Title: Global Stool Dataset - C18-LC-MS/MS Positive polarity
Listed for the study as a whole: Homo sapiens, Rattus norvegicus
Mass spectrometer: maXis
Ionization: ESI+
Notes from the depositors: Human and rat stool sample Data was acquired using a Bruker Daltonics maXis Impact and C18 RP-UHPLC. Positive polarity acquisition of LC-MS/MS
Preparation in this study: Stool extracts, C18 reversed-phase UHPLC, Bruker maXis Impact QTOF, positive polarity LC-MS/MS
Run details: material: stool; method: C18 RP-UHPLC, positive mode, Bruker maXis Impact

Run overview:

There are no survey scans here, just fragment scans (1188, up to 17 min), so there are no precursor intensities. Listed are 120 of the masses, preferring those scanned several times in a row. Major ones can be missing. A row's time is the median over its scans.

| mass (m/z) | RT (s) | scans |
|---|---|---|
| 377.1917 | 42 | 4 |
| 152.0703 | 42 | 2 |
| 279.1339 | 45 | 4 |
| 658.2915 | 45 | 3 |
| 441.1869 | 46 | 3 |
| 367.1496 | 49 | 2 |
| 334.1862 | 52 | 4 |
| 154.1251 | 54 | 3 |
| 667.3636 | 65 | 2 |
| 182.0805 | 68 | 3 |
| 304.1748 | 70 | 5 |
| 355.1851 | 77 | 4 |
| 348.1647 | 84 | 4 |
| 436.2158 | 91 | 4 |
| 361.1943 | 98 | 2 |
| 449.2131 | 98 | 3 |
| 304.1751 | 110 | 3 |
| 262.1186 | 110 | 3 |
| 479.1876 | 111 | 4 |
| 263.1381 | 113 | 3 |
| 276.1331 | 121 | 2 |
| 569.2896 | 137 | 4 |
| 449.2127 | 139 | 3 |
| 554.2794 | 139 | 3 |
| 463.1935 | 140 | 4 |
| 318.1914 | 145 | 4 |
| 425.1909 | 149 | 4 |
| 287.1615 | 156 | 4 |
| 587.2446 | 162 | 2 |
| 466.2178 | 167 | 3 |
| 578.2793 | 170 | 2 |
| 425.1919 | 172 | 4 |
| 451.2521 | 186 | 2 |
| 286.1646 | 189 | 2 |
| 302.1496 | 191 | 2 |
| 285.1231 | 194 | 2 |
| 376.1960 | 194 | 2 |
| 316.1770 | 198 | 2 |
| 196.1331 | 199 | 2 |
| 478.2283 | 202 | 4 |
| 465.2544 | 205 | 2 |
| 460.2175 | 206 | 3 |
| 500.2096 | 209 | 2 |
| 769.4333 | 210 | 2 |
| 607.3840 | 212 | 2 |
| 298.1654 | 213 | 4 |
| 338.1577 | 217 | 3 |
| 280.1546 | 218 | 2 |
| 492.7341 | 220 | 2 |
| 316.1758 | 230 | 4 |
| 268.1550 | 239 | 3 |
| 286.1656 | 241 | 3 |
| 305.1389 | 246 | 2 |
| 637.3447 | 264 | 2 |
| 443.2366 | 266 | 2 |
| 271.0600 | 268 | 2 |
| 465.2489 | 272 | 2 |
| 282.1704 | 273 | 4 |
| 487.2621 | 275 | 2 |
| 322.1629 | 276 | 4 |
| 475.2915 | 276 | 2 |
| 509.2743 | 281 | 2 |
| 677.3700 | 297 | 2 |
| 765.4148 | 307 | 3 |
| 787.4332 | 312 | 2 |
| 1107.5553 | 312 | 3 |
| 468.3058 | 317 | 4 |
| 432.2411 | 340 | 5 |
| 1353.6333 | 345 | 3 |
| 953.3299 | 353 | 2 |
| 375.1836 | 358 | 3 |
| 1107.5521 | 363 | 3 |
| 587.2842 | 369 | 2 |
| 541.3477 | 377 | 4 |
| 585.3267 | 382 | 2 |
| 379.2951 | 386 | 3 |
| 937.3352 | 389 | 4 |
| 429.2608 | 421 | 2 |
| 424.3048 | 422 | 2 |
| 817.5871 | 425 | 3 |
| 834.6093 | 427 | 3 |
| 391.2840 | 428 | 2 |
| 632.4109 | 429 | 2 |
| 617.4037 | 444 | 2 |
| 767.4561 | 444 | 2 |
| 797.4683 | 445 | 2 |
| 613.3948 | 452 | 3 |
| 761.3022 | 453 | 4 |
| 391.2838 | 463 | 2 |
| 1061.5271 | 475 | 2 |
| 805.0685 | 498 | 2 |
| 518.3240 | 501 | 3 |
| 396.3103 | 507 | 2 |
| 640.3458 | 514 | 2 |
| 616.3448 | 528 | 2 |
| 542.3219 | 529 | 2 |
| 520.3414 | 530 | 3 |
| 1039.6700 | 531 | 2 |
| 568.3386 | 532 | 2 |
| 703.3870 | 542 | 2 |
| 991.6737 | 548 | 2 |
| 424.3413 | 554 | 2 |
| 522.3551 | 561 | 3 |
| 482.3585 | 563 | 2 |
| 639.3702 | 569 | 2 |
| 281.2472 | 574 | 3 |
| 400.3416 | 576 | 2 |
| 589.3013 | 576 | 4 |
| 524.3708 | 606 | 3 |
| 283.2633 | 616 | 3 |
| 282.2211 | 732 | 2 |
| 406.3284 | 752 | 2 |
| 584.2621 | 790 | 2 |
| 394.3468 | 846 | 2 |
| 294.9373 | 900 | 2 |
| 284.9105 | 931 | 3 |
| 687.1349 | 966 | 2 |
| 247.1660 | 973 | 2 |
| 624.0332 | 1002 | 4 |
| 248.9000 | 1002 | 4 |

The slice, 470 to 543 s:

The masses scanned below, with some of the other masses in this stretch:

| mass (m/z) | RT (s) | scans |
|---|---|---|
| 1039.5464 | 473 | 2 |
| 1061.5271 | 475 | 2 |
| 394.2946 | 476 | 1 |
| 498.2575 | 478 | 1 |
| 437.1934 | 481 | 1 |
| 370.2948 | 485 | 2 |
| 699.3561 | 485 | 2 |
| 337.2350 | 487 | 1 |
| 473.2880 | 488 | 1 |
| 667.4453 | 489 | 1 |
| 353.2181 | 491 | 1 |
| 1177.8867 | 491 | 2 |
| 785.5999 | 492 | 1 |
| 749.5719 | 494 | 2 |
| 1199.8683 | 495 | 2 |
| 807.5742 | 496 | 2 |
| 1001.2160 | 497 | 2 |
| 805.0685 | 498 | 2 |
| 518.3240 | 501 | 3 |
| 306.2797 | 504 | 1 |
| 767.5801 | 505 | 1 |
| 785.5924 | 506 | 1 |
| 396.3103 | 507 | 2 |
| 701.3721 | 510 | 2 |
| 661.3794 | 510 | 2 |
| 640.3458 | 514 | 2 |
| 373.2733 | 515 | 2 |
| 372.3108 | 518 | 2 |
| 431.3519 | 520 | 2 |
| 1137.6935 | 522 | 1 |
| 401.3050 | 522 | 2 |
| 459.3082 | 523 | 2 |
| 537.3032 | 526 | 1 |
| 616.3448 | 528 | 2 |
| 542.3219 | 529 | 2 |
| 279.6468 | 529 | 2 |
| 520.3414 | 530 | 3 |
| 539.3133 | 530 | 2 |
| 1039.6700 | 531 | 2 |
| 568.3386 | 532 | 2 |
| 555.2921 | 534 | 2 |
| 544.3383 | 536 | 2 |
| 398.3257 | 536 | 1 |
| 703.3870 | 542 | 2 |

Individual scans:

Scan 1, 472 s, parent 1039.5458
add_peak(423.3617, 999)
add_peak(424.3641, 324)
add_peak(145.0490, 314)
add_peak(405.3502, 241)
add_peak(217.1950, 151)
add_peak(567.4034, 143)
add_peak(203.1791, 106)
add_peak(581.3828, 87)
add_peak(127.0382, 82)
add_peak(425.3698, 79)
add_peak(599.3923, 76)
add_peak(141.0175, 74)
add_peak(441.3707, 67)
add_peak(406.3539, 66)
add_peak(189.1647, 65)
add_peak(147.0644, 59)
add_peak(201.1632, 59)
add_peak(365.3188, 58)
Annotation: Likely 3-Rha(1-2)Ara(1-2)GluA-22-DDMP Soyasaponenol B (NMR), CC1=C(O)C(=O)CC(OC2CC(C)(C)CC3C4=CCC5C6(C)CCC(OC7OC(C(=O)O)C(O)C(O)C7OC7OCC(O)C(O)C7OC7OC(C)C(O)C(O)C7O)C(C)(CO)C6CCC5(C)C4(C)CCC23C)O1 or a close isomer (C53H82O20, [M+H]+). Likely class: Organooxygen compounds.
Assigned peaks: 599.3923 C36H55O7+; 581.3828 C36H53O6+; 441.3707 C30H49O2+; 423.3617 C30H47O+; 405.3502 C30H45+; 365.3188 C27H41+; 217.1950 C16H25+; 203.1791 C15H23+; 201.1632 C15H21+; 147.0644 C6H11O4+; 145.0490 C6H9O4+; 141.0175 C6H5O4+; 127.0382 C6H7O3+

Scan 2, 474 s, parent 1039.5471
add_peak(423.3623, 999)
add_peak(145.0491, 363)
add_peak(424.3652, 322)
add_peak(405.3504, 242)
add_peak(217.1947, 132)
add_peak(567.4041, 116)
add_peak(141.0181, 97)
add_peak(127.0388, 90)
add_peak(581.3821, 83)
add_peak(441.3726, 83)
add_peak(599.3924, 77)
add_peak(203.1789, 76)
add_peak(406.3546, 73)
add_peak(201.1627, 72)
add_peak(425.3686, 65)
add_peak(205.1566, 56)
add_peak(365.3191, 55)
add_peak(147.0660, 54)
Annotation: Likely 3-Rha(1-2)Ara(1-2)GluA-22-DDMP Soyasaponenol B (NMR), CC1=C(O)C(=O)CC(OC2CC(C)(C)CC3C4=CCC5C6(C)CCC(OC7OC(C(=O)O)C(O)C(O)C7OC7OCC(O)C(O)C7OC7OC(C)C(O)C(O)C7O)C(C)(CO)C6CCC5(C)C4(C)CCC23C)O1 or a close isomer (C53H82O20, [M+H]+). Likely class: Organooxygen compounds.
Assigned peaks: 599.3924 C36H55O7+; 581.3821 C36H53O6+; 441.3726 C30H49O2+; 423.3623 C30H47O+; 405.3504 C30H45+; 365.3191 C27H41+; 217.1947 C16H25+; 203.1789 C15H23+; 201.1627 C15H21+; 145.0491 C6H9O4+; 141.0181 C6H5O4+; 127.0388 C6H7O3+

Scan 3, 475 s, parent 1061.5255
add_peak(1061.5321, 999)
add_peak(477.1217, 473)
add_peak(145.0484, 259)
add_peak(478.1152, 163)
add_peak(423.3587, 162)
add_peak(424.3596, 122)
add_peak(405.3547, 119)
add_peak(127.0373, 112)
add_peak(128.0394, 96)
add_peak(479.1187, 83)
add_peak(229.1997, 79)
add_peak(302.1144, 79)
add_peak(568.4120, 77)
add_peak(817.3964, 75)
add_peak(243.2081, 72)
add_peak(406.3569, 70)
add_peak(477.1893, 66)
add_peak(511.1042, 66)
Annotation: Comes out with scan 1, and together they fit one molecule, C53H82O20, as [M+H]+ there and [M+Na]+ here. So this ion is probably C53H82NaO20+.
Assigned peaks: 1061.5321 C53H82NaO20+ precursor; 405.3547 C23H49O5+; 302.1144 C17H18O5+•; 145.0484 C6H9O4+
Candidates for C53H82O20 [M+Na]+, with the chance of each: 3-Rha(1-2)Ara(1-2)GluA-22-DDMP Soyasaponenol B (NMR), CC1=C(O)C(=O)CC(OC2CC(C)(C)CC3C4=CCC5C6(C)CCC(OC7OC(C(=O)O)C(O)C(O)C7OC7OCC(O)C(O)C7OC7OC(C)C(O)C(O)C7O)C(C)(CO)C6CCC5(C)C4(C)CCC23C)O1, p=0.16; something else, p=0.84

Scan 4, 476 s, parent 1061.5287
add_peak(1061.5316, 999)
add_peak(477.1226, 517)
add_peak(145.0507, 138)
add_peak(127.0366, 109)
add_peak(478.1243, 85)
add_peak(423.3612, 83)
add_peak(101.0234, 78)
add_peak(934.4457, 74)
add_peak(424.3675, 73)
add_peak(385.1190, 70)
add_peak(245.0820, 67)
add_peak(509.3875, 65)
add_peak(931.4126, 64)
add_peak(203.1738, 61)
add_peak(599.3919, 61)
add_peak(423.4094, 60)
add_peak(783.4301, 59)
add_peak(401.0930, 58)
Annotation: Appears at about the same time as scan 1, and together they fit one molecule, C53H82O20, as [M+H]+ there and [M+Na]+ here. Likely 3-Rha(1-2)Ara(1-2)GluA-22-DDMP Soyasaponenol B (NMR), CC1=C(O)C(=O)CC(OC2CC(C)(C)CC3C4=CCC5C6(C)CCC(OC7OC(C(=O)O)C(O)C(O)C7OC7OCC(O)C(O)C7OC7OC(C)C(O)C(O)C7O)C(C)(CO)C6CCC5(C)C4(C)CCC23C)O1 or a close isomer (C53H82O20, [M+Na]+). Likely class: Organooxygen compounds. This ion alone may not settle the call.
Assigned peaks: 1061.5316 C53H82NaO20+ precursor; 934.4457 C46H71NaO18+•; 423.3612 C30H47O+; 127.0366 C4H8NaO3+; 101.0234 C4H5O3+

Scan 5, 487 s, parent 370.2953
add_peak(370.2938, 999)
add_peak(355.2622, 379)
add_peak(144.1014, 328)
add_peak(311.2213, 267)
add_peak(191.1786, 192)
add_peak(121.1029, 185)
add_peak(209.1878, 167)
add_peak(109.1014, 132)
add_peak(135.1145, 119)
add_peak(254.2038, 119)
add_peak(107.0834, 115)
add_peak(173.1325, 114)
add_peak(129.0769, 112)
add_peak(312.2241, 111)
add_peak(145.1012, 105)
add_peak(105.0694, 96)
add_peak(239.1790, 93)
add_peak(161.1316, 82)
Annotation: Best ion formula, uncertain: C21H40NO4+.

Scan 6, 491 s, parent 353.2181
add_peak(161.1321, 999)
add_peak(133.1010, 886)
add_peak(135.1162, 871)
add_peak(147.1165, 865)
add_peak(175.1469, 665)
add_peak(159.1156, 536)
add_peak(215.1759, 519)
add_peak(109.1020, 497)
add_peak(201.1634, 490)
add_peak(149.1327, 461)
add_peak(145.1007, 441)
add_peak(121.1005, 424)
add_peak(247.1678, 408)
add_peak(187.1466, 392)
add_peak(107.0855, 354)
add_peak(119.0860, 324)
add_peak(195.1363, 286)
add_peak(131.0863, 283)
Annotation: Small ions: 161.1321 C12H17+, 159.1156 C12H15+, 149.1327 C11H17+, 147.1165 C11H15+, 145.1007 C11H13+, 135.1162 C10H15+, 133.1010 C10H13+, 121.1005 C9H13+, 119.0860 C9H11+, 107.0855 C8H11+. Ranked ion formulas (unconfirmed): C17H29N4O4+, score 0.31; C16H33O8+, score 0.09. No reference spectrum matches.

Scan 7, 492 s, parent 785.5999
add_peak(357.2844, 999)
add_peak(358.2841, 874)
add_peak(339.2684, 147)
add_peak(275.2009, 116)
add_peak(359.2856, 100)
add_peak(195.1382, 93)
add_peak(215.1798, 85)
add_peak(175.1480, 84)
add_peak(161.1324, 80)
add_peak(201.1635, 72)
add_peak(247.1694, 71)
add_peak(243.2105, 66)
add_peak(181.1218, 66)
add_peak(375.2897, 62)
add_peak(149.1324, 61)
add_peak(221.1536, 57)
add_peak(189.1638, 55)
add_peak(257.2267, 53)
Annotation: Small ions: 161.1324 C12H17+, 149.1324 C11H17+. Formula: undetermined. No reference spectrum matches.

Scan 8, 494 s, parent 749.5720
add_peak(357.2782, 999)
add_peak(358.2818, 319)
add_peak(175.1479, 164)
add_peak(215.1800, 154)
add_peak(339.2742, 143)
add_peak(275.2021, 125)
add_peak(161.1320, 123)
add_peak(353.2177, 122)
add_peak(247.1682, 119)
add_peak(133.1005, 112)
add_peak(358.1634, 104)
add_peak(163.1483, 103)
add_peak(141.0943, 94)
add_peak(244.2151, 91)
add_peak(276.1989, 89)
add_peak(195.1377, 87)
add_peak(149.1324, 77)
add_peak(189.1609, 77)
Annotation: Best ion formula, uncertain: C48H77O6+. This scan alone may not settle the call.
Assigned peaks: 357.2782 C24H37O2+; 247.1682 C16H23O2+; 215.1800 C16H23+; 195.1377 C12H19O2+; 175.1479 C13H19+; 163.1483 C12H19+; 161.1320 C12H17+; 149.1324 C11H17+; 133.1005 C10H13+

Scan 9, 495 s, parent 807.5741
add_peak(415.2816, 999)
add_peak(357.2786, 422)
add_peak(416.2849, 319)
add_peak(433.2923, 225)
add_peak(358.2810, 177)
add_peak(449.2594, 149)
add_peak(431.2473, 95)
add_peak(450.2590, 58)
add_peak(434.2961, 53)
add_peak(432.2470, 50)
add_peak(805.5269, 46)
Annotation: Composition C48H80NaO8+; not identified further. Likely class: Steroids and steroid derivatives.
Assigned peaks: 357.2786 C24H37O2+

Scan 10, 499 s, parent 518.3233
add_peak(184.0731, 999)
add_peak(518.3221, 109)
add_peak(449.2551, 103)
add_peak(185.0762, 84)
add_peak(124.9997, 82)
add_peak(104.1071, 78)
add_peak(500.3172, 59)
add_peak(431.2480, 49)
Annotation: Lipid: LPC 18:3 (C26H48NO7P, [M+H]+).
Assigned peaks: 518.3221 C26H49NO7P+ precursor; 184.0731 C5H15NO4P+; 124.9997 C2H6O4P+; 104.1071 C5H14NO+

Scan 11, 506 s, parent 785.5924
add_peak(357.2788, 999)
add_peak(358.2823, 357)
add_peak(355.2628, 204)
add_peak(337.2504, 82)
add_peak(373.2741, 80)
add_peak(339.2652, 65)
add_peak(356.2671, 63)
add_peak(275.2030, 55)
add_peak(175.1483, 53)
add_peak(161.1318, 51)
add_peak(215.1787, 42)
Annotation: Composition C48H81O8+; not identified further. Likely class: Steroids and steroid derivatives.
Assigned peaks: 373.2741 C24H37O3+; 357.2788 C24H37O2+; 355.2628 C24H35O2+; 337.2504 C24H33O+; 215.1787 C16H23+; 175.1483 C13H19+; 161.1318 C12H17+

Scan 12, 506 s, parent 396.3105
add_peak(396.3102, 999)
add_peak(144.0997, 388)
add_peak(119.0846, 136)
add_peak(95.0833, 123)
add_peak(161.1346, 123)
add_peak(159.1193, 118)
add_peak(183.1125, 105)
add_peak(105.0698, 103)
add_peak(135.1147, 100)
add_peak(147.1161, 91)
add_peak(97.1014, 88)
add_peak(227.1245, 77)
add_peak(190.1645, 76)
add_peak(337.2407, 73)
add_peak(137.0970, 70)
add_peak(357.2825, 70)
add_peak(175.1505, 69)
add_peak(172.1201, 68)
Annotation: Best ion formula, uncertain: C23H42NO4+.

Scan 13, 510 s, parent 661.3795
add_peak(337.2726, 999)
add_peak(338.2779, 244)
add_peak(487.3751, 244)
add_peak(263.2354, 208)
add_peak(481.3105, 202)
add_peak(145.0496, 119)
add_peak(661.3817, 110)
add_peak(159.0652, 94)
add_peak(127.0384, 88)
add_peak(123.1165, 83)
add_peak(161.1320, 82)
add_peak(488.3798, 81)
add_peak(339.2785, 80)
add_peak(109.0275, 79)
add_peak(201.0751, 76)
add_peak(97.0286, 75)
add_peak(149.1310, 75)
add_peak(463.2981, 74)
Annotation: Best ion formula, uncertain: C33H57O13+.
Assigned peaks: 661.3817 C33H57O13+ precursor; 487.3751 C31H51O4+ loss of C2H6O9; 337.2726 C21H37O3+; 263.2354 C18H31O+; 201.0751 C9H13O5+; 161.1320 C12H17+; 159.0652 C7H11O4+; 145.0496 C6H9O4+; 127.0384 C6H7O3+; 123.1165 C9H15+; 109.0275 C6H5O2+; 97.0286 C5H5O2+

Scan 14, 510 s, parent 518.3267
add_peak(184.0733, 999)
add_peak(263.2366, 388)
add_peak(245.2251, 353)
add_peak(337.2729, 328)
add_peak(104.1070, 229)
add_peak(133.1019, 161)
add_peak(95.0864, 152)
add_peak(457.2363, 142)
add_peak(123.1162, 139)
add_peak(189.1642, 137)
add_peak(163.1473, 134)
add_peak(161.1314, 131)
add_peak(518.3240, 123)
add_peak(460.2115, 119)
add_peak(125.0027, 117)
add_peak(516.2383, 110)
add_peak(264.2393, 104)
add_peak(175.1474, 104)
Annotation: Best ion formula, uncertain: C26H49NO7P+. This scan alone may not settle the call.
Assigned peaks: 518.3240 C26H49NO7P+ precursor; 337.2729 C21H37O3+ loss of C5H12NO4P; 263.2366 C18H31O+; 245.2251 C18H29+; 189.1642 C14H21+; 184.0733 C5H15NO4P+; 175.1474 C13H19+; 163.1473 C12H19+; 161.1314 C12H17+; 123.1162 C9H15+; 104.1070 C5H14NO+

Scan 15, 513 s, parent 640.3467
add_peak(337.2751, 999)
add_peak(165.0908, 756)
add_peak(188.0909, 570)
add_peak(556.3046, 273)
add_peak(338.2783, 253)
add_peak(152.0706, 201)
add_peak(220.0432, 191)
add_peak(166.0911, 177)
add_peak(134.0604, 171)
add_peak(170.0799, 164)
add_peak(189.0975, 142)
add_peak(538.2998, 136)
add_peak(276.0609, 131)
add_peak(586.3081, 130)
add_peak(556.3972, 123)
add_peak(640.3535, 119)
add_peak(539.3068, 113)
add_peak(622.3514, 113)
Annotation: Tentatively Hexosyl LPE 18:2, CCCCCC=CCC=CCCCCCCCC(=O)OC(CO)COP(=O)(O)OCCNC1OC(CO)C(O)C(O)C1O or a related isomer (C29H54NO12P, [M+H]+).
Assigned peaks: 556.3046 C28H47NO8P+; 337.2751 C24H35N+•; 276.0609 C10H15NO6P+; 188.0909 C8H14NO4+; 170.0799 C8H12NO3+; 165.0908 C10H13O2+; 152.0706 C8H10NO2+; 134.0604 C8H8NO+
Candidates for C29H54NO12P [M+H]+, with the chance of each: Hexosyl LPE 18:2, CCCCCC=CCC=CCCCCCCCC(=O)OC(CO)COP(=O)(O)OCCNC1OC(CO)C(O)C(O)C1O, p=0.24; CCCCCC=CCC=CCCCCCCCC(=O)OC(CO)COP(=O)(O)OCCNCC1(O)OCC(O)C(O)C1O, p=0.11; CCCCCC=CCC=CCCCCCCCC(=O)OCC(O)COP(=O)(O)OCCNCC1(O)OCC(O)C(O)C1O, p=0.09; something else, p=0.56

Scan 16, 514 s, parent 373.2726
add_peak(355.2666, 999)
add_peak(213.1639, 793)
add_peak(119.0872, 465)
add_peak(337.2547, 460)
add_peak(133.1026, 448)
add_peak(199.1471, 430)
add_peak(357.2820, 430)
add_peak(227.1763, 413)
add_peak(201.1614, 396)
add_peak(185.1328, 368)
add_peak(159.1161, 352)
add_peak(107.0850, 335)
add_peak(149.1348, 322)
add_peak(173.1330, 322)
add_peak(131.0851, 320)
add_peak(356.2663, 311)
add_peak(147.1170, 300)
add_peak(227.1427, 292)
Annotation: Composition C24H37O3+; not identified further.

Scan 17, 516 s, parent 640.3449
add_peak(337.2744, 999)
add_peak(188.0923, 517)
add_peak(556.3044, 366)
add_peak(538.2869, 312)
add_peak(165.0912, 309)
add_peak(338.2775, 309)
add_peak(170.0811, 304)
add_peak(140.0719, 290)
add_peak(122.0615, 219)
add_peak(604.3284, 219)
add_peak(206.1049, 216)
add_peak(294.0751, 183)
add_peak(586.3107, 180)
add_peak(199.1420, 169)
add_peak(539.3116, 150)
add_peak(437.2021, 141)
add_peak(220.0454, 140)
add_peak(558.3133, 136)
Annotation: Composition C29H55NO12P+; not identified further. This scan alone may not settle the call.

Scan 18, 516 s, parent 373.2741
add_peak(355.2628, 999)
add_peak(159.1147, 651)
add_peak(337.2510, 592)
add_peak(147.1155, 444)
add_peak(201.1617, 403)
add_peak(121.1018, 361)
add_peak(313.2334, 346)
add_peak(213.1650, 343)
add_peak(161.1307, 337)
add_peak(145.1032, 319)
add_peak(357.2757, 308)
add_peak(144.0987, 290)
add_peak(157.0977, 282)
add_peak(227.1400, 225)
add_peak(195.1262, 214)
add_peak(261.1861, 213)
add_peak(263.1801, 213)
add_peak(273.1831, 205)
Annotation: Composition C24H37O3+; not identified further. Some main peaks are unassigned, so the spectrum may be mixed.

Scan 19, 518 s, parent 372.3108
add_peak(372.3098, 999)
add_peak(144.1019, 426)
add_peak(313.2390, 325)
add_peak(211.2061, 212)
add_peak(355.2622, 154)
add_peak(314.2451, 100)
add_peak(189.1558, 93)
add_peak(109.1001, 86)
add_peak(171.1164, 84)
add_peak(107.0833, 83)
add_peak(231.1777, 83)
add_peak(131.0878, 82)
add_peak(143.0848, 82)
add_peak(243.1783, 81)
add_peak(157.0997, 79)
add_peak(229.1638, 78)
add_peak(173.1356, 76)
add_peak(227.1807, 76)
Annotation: Best ion formula, uncertain: C21H42NO4+.

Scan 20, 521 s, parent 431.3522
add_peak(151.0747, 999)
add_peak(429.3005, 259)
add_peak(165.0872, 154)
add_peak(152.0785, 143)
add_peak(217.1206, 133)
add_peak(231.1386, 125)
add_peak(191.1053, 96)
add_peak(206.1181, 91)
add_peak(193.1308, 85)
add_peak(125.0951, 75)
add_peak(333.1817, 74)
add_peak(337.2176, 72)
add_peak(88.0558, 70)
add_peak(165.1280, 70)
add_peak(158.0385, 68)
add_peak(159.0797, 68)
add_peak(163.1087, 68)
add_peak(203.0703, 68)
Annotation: Best ion formula, uncertain: C28H47O3+.
Assigned peaks: 231.1386 C15H19O2+; 217.1206 C14H17O2+; 191.1053 C12H15O2+; 159.0797 C11H11O+; 151.0747 C9H11O2+; 125.0951 C8H13O+

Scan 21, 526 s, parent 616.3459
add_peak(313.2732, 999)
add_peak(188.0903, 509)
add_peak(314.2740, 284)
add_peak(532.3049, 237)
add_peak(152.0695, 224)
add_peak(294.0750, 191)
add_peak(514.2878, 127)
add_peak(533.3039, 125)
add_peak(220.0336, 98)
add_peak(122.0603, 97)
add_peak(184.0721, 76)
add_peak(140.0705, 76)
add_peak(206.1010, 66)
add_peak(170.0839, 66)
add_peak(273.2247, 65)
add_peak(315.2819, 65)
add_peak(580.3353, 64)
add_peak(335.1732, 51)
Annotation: Ion C27H55NO12P+, likely [M+H]+ of C27H54NO12P; structure open.
Assigned peaks: 532.3049 C26H47NO8P+; 313.2732 C19H37O3+; 206.1010 C8H16NO5+; 188.0903 C8H14NO4+; 184.0721 C5H15NO4P+; 152.0695 C8H10NO2+; 140.0705 C7H10NO2+; 122.0603 C7H8NO+
Candidates for C27H54NO12P [M+H]+, with the chance of each: CCCCCCCCCCCCCCCC(=O)OCC(O)COP(=O)(O)OCCNCC1(O)OCC(O)C(O)C1O, p=0.41; CCCCCCCCCCCCCCCC(=O)OC(CO)COP(=O)(O)OCCNCC1(O)OCC(O)C(O)C1O, p=0.13; something else, p=0.46

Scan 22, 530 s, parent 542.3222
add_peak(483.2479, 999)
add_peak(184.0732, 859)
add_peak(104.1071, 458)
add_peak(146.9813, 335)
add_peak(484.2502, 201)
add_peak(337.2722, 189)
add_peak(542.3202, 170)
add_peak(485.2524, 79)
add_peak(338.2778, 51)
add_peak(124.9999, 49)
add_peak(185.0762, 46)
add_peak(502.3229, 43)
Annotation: Likely the lipid LPC 18:2 (C26H50NO7P, [M+Na]+).
Assigned peaks: 542.3202 C26H50NNaO7P+ precursor; 483.2479 C23H41NaO7P+ loss of C3H9N; 146.9813 C2H5NaO4P+; 104.1071 C5H14NO+

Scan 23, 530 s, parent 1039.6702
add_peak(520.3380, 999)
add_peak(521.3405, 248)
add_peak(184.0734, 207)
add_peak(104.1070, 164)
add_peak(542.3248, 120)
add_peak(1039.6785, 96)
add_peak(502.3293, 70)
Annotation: Elutes with scan 22, and together they fit one molecule, C26H50NO7P, as [M+Na]+ there and [2M+H]+ here. That would make the ion C52H101N2O14P2+.

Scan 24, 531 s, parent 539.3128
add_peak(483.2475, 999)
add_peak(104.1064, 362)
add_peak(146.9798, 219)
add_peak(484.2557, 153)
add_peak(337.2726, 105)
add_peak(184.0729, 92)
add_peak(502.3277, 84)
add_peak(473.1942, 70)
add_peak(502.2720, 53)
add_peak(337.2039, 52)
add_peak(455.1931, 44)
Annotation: Neutral losses: C4H8 to 483.2475. Small ions: 104.1064 C5H14NO+. Formula: undetermined. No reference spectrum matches.

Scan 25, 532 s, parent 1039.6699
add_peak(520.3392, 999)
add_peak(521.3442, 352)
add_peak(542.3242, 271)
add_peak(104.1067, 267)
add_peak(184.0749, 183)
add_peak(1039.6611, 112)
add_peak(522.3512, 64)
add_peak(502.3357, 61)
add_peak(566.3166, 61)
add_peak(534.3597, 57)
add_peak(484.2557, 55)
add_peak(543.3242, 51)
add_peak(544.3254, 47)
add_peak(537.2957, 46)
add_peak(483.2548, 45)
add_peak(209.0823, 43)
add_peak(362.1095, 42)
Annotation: Elutes with scan 22, and together they fit one molecule, C26H50NO7P, as [M+Na]+ there and [2M+H]+ here. That would make the ion C52H101N2O14P2+.

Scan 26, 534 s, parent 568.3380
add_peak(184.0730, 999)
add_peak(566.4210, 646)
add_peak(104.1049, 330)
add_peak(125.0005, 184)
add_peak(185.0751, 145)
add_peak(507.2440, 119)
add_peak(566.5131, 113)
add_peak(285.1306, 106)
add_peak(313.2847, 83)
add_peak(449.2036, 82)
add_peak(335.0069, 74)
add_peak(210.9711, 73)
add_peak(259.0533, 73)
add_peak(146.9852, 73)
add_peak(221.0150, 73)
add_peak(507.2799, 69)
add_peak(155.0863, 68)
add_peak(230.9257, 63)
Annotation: Likely the lipid LPC 22:6 (C30H50NO7P, [M+H]+).

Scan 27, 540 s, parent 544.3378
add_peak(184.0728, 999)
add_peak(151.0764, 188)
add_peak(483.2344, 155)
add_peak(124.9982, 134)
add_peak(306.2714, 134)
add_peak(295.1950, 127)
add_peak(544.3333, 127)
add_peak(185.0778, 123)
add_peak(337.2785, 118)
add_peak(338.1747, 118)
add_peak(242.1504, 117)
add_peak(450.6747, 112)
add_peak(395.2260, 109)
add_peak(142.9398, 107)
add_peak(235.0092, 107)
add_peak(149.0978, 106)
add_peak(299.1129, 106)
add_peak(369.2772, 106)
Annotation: Best ion formula, uncertain: C28H51NO7P+. This scan alone may not settle the call.

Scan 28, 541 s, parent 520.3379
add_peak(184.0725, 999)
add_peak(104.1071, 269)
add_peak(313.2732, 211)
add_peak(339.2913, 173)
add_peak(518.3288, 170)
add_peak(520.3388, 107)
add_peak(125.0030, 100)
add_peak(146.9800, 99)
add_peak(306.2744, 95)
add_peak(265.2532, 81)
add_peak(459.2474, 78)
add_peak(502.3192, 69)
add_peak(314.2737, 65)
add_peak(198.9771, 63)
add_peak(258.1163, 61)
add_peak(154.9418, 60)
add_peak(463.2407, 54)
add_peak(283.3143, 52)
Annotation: Comes out with scan 22, and the two masses fit one molecule, C26H50NO7P, as [M+Na]+ there and [M+H]+ here. Likely the lipid LPC 18:2 (C26H50NO7P, [M+H]+).
Assigned peaks: 520.3388 C26H51NO7P+ precursor; 339.2913 C24H37N+•; 313.2732 C19H37O3+; 265.2532 C18H33O+; 184.0725 C5H15NO4P+; 104.1071 C5H14NO+

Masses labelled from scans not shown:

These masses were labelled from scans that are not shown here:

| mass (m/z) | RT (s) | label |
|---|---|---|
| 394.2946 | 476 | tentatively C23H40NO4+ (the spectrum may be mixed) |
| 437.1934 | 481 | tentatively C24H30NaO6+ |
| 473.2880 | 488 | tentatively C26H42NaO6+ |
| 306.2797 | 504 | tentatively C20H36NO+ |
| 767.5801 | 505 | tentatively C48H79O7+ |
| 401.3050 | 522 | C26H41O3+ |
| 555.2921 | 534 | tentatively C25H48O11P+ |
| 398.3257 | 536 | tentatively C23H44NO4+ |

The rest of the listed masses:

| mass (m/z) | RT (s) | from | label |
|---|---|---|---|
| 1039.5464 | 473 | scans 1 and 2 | likely 3-Rha(1-2)Ara(1-2)GluA-22-DDMP Soyasaponenol B (NMR) or an isomer, C53H82O20 [M+H]+ |
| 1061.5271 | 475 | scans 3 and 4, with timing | probably [M+Na]+ of the molecule that gives 1039.5464 (C53H82O20) |
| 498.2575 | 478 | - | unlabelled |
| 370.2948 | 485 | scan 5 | tentatively C21H40NO4+ |
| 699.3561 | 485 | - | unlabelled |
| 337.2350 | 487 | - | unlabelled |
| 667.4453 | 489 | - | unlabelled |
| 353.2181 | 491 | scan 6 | unlabelled |
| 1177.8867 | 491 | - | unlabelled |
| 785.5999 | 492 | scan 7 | unlabelled |
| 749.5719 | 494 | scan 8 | tentatively C48H77O6+ |
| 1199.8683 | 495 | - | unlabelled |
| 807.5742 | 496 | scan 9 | C48H80NaO8+ |
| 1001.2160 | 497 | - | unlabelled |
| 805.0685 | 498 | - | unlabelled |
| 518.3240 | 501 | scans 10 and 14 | LPC 18:3, C26H48NO7P [M+H]+ |
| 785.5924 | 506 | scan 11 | C48H81O8+ |
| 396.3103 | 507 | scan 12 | tentatively C23H42NO4+ |
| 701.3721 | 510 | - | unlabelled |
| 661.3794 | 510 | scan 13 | tentatively C33H57O13+ |
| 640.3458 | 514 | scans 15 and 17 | tentatively Hexosyl LPE 18:2 or an isomer, C29H54NO12P [M+H]+ |
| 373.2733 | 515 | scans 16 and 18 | probably C24H37O3+ |
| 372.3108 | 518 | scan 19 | tentatively C21H42NO4+ |
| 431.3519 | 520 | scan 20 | tentatively C28H47O3+ |
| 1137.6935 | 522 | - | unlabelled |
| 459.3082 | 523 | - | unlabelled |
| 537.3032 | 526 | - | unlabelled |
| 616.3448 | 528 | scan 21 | probably C27H54NO12P [M+H]+ |
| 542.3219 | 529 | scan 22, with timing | probably [M+Na]+ of the molecule that gives 520.3414 (likely LPC 18:2) |
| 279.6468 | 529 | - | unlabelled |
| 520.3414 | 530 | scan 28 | likely LPC 18:2, C26H50NO7P [M+H]+ |
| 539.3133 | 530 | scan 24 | unlabelled |
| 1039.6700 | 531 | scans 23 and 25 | tentatively C52H101N2O14P2+ (the spectrum may be mixed) |
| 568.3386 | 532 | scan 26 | likely LPC 22:6, C30H50NO7P [M+H]+ |
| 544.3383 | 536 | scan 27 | tentatively C28H51NO7P+ |
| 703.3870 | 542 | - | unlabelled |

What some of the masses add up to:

- At 473 s, 2 masses probably come from one molecule, likely 3-Rha(1-2)Ara(1-2)GluA-22-DDMP Soyasaponenol B (NMR) or an isomer (C53H82O20): 1039.5464 [M+H]+ and 1061.5271 [M+Na]+.
- At 530 s, 2 masses probably come from one molecule, likely LPC 18:2 (C26H50NO7P): 520.3414 [M+H]+ and 542.3219 [M+Na]+.